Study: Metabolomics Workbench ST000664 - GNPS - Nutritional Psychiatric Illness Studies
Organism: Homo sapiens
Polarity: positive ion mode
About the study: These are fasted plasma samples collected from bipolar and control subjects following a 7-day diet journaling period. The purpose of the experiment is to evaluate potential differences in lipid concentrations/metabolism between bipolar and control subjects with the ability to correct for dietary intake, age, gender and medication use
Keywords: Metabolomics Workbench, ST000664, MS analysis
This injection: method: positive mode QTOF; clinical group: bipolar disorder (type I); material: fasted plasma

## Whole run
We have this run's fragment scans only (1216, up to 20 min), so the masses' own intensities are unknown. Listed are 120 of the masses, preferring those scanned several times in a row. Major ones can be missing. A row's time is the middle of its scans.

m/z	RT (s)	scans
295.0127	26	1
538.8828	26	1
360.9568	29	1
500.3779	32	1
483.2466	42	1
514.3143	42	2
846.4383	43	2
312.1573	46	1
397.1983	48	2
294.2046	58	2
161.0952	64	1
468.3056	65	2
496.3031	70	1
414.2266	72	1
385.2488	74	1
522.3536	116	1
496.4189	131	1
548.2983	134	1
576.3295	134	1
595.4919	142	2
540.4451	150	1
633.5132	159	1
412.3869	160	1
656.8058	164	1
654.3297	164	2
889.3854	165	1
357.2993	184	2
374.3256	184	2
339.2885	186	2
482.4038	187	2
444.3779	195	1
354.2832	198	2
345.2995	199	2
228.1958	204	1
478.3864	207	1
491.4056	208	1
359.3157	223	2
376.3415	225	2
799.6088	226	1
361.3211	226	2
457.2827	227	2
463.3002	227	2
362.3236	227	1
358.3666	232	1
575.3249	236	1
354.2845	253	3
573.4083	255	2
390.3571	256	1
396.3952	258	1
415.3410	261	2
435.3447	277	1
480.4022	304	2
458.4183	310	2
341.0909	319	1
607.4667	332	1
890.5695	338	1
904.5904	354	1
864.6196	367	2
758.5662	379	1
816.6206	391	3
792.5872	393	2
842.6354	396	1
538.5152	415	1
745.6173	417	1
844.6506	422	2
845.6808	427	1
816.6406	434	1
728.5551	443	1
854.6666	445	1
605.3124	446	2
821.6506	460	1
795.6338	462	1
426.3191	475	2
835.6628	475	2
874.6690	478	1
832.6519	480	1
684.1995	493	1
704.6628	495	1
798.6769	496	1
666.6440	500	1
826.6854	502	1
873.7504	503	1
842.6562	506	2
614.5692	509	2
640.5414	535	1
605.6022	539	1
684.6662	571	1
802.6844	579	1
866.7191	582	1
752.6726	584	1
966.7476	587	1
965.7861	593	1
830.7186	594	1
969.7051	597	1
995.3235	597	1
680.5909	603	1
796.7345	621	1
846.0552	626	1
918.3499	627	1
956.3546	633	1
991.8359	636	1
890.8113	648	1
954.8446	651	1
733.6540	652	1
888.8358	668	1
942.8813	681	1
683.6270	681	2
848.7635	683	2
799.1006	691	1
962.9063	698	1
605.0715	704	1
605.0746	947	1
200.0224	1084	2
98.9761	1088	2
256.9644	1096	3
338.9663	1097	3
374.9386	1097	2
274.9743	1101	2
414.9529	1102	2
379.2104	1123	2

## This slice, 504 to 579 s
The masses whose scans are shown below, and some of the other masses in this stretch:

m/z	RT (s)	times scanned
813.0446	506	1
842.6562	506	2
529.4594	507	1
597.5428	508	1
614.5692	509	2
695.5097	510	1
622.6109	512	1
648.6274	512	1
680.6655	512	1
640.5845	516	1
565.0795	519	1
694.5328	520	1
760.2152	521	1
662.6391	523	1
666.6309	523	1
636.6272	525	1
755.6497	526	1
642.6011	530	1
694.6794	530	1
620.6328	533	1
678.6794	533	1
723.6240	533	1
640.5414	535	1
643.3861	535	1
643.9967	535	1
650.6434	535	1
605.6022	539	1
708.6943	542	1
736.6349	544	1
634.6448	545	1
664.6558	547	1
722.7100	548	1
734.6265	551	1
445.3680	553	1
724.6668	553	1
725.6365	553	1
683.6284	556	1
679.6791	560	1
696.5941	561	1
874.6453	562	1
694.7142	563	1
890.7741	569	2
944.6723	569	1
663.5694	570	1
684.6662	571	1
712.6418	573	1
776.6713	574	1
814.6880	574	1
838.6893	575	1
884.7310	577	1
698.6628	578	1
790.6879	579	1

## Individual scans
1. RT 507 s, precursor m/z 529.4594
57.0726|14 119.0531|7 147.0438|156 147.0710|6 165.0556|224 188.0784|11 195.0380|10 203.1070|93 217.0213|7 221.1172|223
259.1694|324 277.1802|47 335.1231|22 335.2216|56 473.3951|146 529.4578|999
Tentatively CCCCCCCCCCCCCCCCCCOC(=O)C=Cc1cc(C(C)(C)C)c(O)c(C(C)(C)C)c1 or a related isomer (C35H60O3, [M+H]+).
Peaks:
- 529.4578: C35H61O3+ precursor
- 277.1802: C17H25O3+
- 259.1694: C17H23O2+
- 221.1172: C13H17O3+
- 203.1070: C13H15O2+
- 165.0556: C9H9O3+
- 147.0438: C9H7O2+

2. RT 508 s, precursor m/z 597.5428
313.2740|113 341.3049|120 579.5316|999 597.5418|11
Ion C37H73O5+, likely [M+H]+ of C37H72O5; structure open. Likely class: Glycerolipids.
Peaks:
- 597.5418: C37H73O5+ precursor
- 579.5316: C37H71O4+ (H2O lost)
- 341.3049: C21H41O3+
- 313.2740: C19H37O3+

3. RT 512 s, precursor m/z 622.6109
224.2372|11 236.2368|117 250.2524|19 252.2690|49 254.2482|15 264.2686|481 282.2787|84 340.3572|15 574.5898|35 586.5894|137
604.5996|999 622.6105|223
ceramide; Cer 18:1;O2/22:0; C40H79NO3; [M+H]+.
Peaks:
- 622.6105: C40H80NO3+ precursor
- 604.5996: C40H78NO2+ (H2O lost)
- 586.5894: C40H76NO+ (2 H2O lost)
- 282.2787: C18H36NO+
- 264.2686: C18H34N+
- 252.2690: C17H34N+
- 236.2368: C16H30N+

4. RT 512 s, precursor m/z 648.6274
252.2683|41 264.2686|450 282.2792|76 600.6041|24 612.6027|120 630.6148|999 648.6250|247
Cer 18:1;O2/24:1, C42H81NO3, [M+H]+; ceramide by its class-specific fragments.
Peaks:
- 648.6250: C42H82NO3+ precursor
- 630.6148: C42H80NO2+ (H2O lost)
- 282.2792: C18H36NO+
- 264.2686: C18H34N+
- 252.2683: C17H34N+

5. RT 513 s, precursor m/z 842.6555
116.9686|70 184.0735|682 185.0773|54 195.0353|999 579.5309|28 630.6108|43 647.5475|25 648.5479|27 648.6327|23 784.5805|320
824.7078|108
[M+H]+ of PC 40:2, C48H92NO8P (rule-based lipid annotation).
Peaks:
- 784.5805: C44H83NO8P+ (C4H10 lost)
- 184.0735: C5H15NO4P+

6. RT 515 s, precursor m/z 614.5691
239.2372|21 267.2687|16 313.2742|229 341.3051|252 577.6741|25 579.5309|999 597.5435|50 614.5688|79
Comes out with scan 2, and together they fit one molecule, C37H72O5, as [M+H]+ there and [M+NH4]+ here. Fragments are those of a diacylglycerol. Mass fits DG 16:0_18:0, C37H72O5, as [M+NH4]+.
Peaks:
- 614.5688: C37H76NO5+ precursor
- 597.5435: C37H73O5+ (NH3 lost)
- 341.3051: C21H41O3+
- 313.2742: C19H37O3+

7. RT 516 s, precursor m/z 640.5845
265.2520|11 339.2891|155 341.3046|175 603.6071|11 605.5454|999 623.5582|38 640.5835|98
Ion formula C39H78NO5+; adduct and structure open.

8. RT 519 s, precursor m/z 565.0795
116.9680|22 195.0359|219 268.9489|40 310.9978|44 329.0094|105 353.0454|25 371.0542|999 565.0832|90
Formula candidates: C27H22N2O8PS+, score 0.13. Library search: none.

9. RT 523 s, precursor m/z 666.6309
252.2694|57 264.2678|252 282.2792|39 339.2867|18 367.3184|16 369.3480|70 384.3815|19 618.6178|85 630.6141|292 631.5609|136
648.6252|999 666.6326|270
[M+H]+ of Cer 42:1;O3, C42H83NO4.
Peaks:
- 666.6326: C42H84NO4+ precursor
- 648.6252: C42H82NO3+ (H2O lost)
- 618.6178: C41H80NO2+ (CH4O2 lost)
- 264.2678: C18H34N+
- 252.2694: C17H34N+

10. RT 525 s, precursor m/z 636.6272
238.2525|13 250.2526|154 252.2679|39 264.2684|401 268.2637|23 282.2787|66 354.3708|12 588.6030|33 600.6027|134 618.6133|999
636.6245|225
[M+H]+ of Cer 41:1;O2, C41H81NO3 (rule-based lipid annotation).
Peaks:
- 636.6245: C41H82NO3+ precursor
- 282.2787: C18H36NO+
- 264.2684: C18H34N+
- 250.2526: C17H32N+

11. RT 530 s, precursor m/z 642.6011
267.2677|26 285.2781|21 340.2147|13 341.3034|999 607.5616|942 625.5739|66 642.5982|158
Lipid: DG 18:0_18:0 (C39H76O5, [M+NH4]+).
Peaks:
- 642.5982: C39H80NO5+ precursor
- 625.5739: C39H77O5+ (NH3 lost)
- 341.3034: C21H41O3+

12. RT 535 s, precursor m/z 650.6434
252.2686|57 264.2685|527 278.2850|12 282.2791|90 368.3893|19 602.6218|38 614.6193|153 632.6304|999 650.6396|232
ceramide; Cer 18:1;O2/24:0; C42H83NO3; [M+H]+.
Peaks:
- 650.6396: C42H84NO3+ precursor
- 632.6304: C42H82NO2+ (H2O lost)
- 282.2791: C18H36NO+
- 264.2685: C18H34N+
- 252.2686: C17H34N+

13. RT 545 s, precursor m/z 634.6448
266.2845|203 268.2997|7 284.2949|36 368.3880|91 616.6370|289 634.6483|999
Ion formula C42H84NO2+; adduct and structure open.
Peaks:
- 634.6483: C42H84NO2+ precursor
- 616.6370: C42H82NO+ (H2O lost)
- 368.3880: C24H50NO+
- 284.2949: C18H38NO+
- 266.2845: C18H36N+

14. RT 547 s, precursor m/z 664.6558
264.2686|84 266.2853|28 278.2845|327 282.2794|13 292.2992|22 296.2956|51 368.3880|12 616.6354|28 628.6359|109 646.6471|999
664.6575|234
Ion C43H86NO3+, likely [M+H]+ of C43H85NO3; structure open. Likely class: Sphingolipids.
Peaks:
- 664.6575: C43H86NO3+ precursor
- 646.6471: C43H84NO2+ (H2O lost)
- 628.6359: C43H82NO+ (2 H2O lost)
- 296.2956: C19H38NO+
- 278.2845: C19H36N+
- 264.2686: C18H34N+

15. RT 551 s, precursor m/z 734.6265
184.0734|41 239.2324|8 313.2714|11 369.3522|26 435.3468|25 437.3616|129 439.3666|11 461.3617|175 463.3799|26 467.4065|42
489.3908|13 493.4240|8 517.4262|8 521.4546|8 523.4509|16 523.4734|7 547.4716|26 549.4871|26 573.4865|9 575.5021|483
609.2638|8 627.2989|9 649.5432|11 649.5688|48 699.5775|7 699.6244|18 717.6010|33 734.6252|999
[M+NH4]+ of TG 42:3, C45H80O6 (rule-based lipid annotation).
Peaks:
- 734.6252: C45H84NO6+ precursor
- 717.6010: C45H81O6+ (NH3 lost)
- 575.5021: C37H67O4+ (C8H17NO2 lost)
- 549.4871: C35H65O4+ (C10H19NO2 lost)
- 547.4716: C35H63O4+ (C10H21NO2 lost)
- 463.3799: C29H51O4+
- 461.3617: C29H49O4+
- 437.3616: C27H49O4+
- 435.3468: C27H47O4+
- 369.3522: C27H45+

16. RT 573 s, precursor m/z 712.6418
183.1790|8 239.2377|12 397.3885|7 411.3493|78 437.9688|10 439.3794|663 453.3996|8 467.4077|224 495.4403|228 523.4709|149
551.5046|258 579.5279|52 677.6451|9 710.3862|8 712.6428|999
Lipid: TG 40:0 (C43H82O6, [M+NH4]+).
Peaks:
- 712.6428: C43H86NO6+ precursor
- 551.5046: C35H67O4+ (C8H19NO2 lost)
- 523.4709: C33H63O4+ (C10H23NO2 lost)
- 495.4403: C31H59O4+
- 467.4077: C29H55O4+
- 439.3794: C27H51O4+
- 411.3493: C25H47O4+

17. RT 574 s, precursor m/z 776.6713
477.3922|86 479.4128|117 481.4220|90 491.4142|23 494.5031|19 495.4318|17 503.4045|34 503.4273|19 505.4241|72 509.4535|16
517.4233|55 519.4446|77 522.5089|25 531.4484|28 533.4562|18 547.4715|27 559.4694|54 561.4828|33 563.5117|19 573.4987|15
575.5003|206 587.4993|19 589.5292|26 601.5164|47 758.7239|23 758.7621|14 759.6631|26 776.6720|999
triacylglycerol; TG 45:3; C48H86O6; [M+NH4]+. Only the total of carbons and double bonds is known.
Peaks:
- 776.6720: C48H90NO6+ precursor
- 601.5164: C39H69O4+ (C9H21NO2 lost)
- 575.5003: C37H67O4+
- 559.4694: C36H63O4+
- 547.4715: C35H63O4+
- 533.4562: C34H61O4+
- 519.4446: C33H59O4+
- 517.4233: C33H57O4+
- 509.4535: C32H61O4+
- 505.4241: C32H57O4+
- 491.4142: C31H55O4+
- 479.4128: C30H55O4+
- 477.3922: C30H53O4+

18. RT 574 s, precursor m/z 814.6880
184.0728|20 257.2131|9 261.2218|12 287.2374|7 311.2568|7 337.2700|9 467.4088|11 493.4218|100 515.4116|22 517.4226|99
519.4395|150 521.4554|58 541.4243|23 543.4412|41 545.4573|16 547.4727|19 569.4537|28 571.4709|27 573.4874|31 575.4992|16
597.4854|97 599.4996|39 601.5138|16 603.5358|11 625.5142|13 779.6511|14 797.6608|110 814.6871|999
Lipid: TG 48:5 (C51H88O6, [M+NH4]+).
Peaks:
- 814.6871: C51H92NO6+ precursor
- 797.6608: C51H89O6+ (NH3 lost)
- 779.6511: C51H87O5+ (H2O + NH3 lost)
- 603.5358: C39H71O4+
- 599.4996: C39H67O4+
- 597.4854: C39H65O4+
- 573.4874: C37H65O4+
- 571.4709: C37H63O4+
- 569.4537: C37H61O4+
- 547.4727: C35H63O4+
- 545.4573: C35H61O4+
- 543.4412: C35H59O4+
- 541.4243: C35H57O4+
- 521.4554: C33H61O4+
- 519.4395: C33H59O4+
- 517.4226: C33H57O4+
- 515.4116: C33H55O4+
- 467.4088: C29H55O4+
- 311.2568: C19H35O3+
- 287.2374: C20H31O+
- 261.2218: C18H29O+
- 257.2131: C15H29O3+

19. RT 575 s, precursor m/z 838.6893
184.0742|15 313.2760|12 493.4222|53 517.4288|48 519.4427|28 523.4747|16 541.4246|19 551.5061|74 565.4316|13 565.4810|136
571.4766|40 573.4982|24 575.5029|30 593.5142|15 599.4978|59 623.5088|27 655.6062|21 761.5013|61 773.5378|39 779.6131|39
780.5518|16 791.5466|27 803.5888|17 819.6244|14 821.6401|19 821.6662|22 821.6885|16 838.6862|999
Ion formula C53H92NO6+; adduct and structure open. Likely class: Glycerolipids.
Peaks:
- 838.6862: C53H92NO6+ precursor
- 821.6885: C53H91NO5+•
- 821.6662: C53H89O6+ (NH3 lost)
- 623.5088: C41H67O4+
- 593.5142: C37H69O5+
- 575.5029: C37H67O4+
- 571.4766: C37H63O4+
- 565.4810: C35H65O5+
- 551.5061: C35H67O4+
- 541.4246: C35H57O4+
- 523.4747: C33H63O4+
- 519.4427: C33H59O4+
- 493.4222: C31H57O4+
- 313.2760: C19H37O3+

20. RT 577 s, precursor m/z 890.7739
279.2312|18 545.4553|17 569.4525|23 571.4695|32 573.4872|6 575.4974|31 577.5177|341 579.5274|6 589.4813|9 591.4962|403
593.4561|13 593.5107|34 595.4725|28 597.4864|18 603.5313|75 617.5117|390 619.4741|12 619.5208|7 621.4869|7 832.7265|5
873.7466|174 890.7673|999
The ion is best explained as C55H104NO7+.
Peaks:
- 617.5117: C39H69O5+
- 603.5313: C39H71O4+
- 593.5107: C37H69O5+
- 591.4962: C37H67O5+
- 577.5177: C37H69O4+
- 545.4553: C35H61O4+
- 279.2312: C18H31O2+

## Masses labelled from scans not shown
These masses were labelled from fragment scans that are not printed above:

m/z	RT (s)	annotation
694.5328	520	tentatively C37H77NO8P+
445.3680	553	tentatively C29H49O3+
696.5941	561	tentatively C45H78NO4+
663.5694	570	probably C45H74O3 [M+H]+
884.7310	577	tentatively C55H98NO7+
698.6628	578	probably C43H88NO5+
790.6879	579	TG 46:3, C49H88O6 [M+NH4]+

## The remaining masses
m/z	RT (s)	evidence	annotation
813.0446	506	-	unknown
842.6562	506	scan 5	PC 40:2, C48H92NO8P [M+H]+
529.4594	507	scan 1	tentatively CCCCCCCCCCCCCCCCCCOC(=O)C=Cc1cc(C(C)(C)C)c(O)c(C(C)(C)C)c1 or an isomer, C35H60O3 [M+H]+, usually a lab contaminant
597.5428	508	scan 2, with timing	probably [M+H]+ of the molecule that gives 614.5692 (DG 16:0_18:0)
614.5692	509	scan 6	DG 16:0_18:0, C37H72O5 [M+NH4]+
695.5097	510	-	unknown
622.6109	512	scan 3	Cer 18:1;O2/22:0, C40H79NO3 [M+H]+
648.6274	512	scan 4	Cer 18:1;O2/24:1, C42H81NO3 [M+H]+
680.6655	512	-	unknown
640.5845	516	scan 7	probably C39H78NO5+
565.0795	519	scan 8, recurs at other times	unknown (perhaps background, or a peak's tail)
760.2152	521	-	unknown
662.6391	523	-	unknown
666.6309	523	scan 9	Cer 42:1;O3, C42H83NO4 [M+H]+
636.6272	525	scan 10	Cer 41:1;O2, C41H81NO3 [M+H]+
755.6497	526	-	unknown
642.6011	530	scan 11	DG 18:0_18:0, C39H76O5 [M+NH4]+
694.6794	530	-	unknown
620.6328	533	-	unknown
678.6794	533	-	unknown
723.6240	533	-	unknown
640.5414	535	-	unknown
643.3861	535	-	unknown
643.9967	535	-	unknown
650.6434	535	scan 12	Cer 18:1;O2/24:0, C42H83NO3 [M+H]+
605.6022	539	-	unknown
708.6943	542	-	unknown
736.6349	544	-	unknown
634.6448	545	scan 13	C42H84NO2+
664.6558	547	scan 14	probably C43H85NO3 [M+H]+
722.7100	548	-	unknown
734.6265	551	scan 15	TG 42:3, C45H80O6 [M+NH4]+
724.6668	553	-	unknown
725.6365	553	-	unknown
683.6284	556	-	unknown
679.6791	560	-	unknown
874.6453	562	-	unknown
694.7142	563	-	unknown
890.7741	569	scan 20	C55H104NO7+
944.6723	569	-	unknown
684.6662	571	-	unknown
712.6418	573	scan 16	TG 40:0, C43H82O6 [M+NH4]+
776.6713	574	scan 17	TG 45:3, C48H86O6 [M+NH4]+
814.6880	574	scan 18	TG 48:5, C51H88O6 [M+NH4]+
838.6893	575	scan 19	C53H92NO6+

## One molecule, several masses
- At 509 s, 2 masses probably come from one molecule, DG 16:0_18:0 (C37H72O5): 614.5692 [M+NH4]+ and 597.5428 [M+H]+.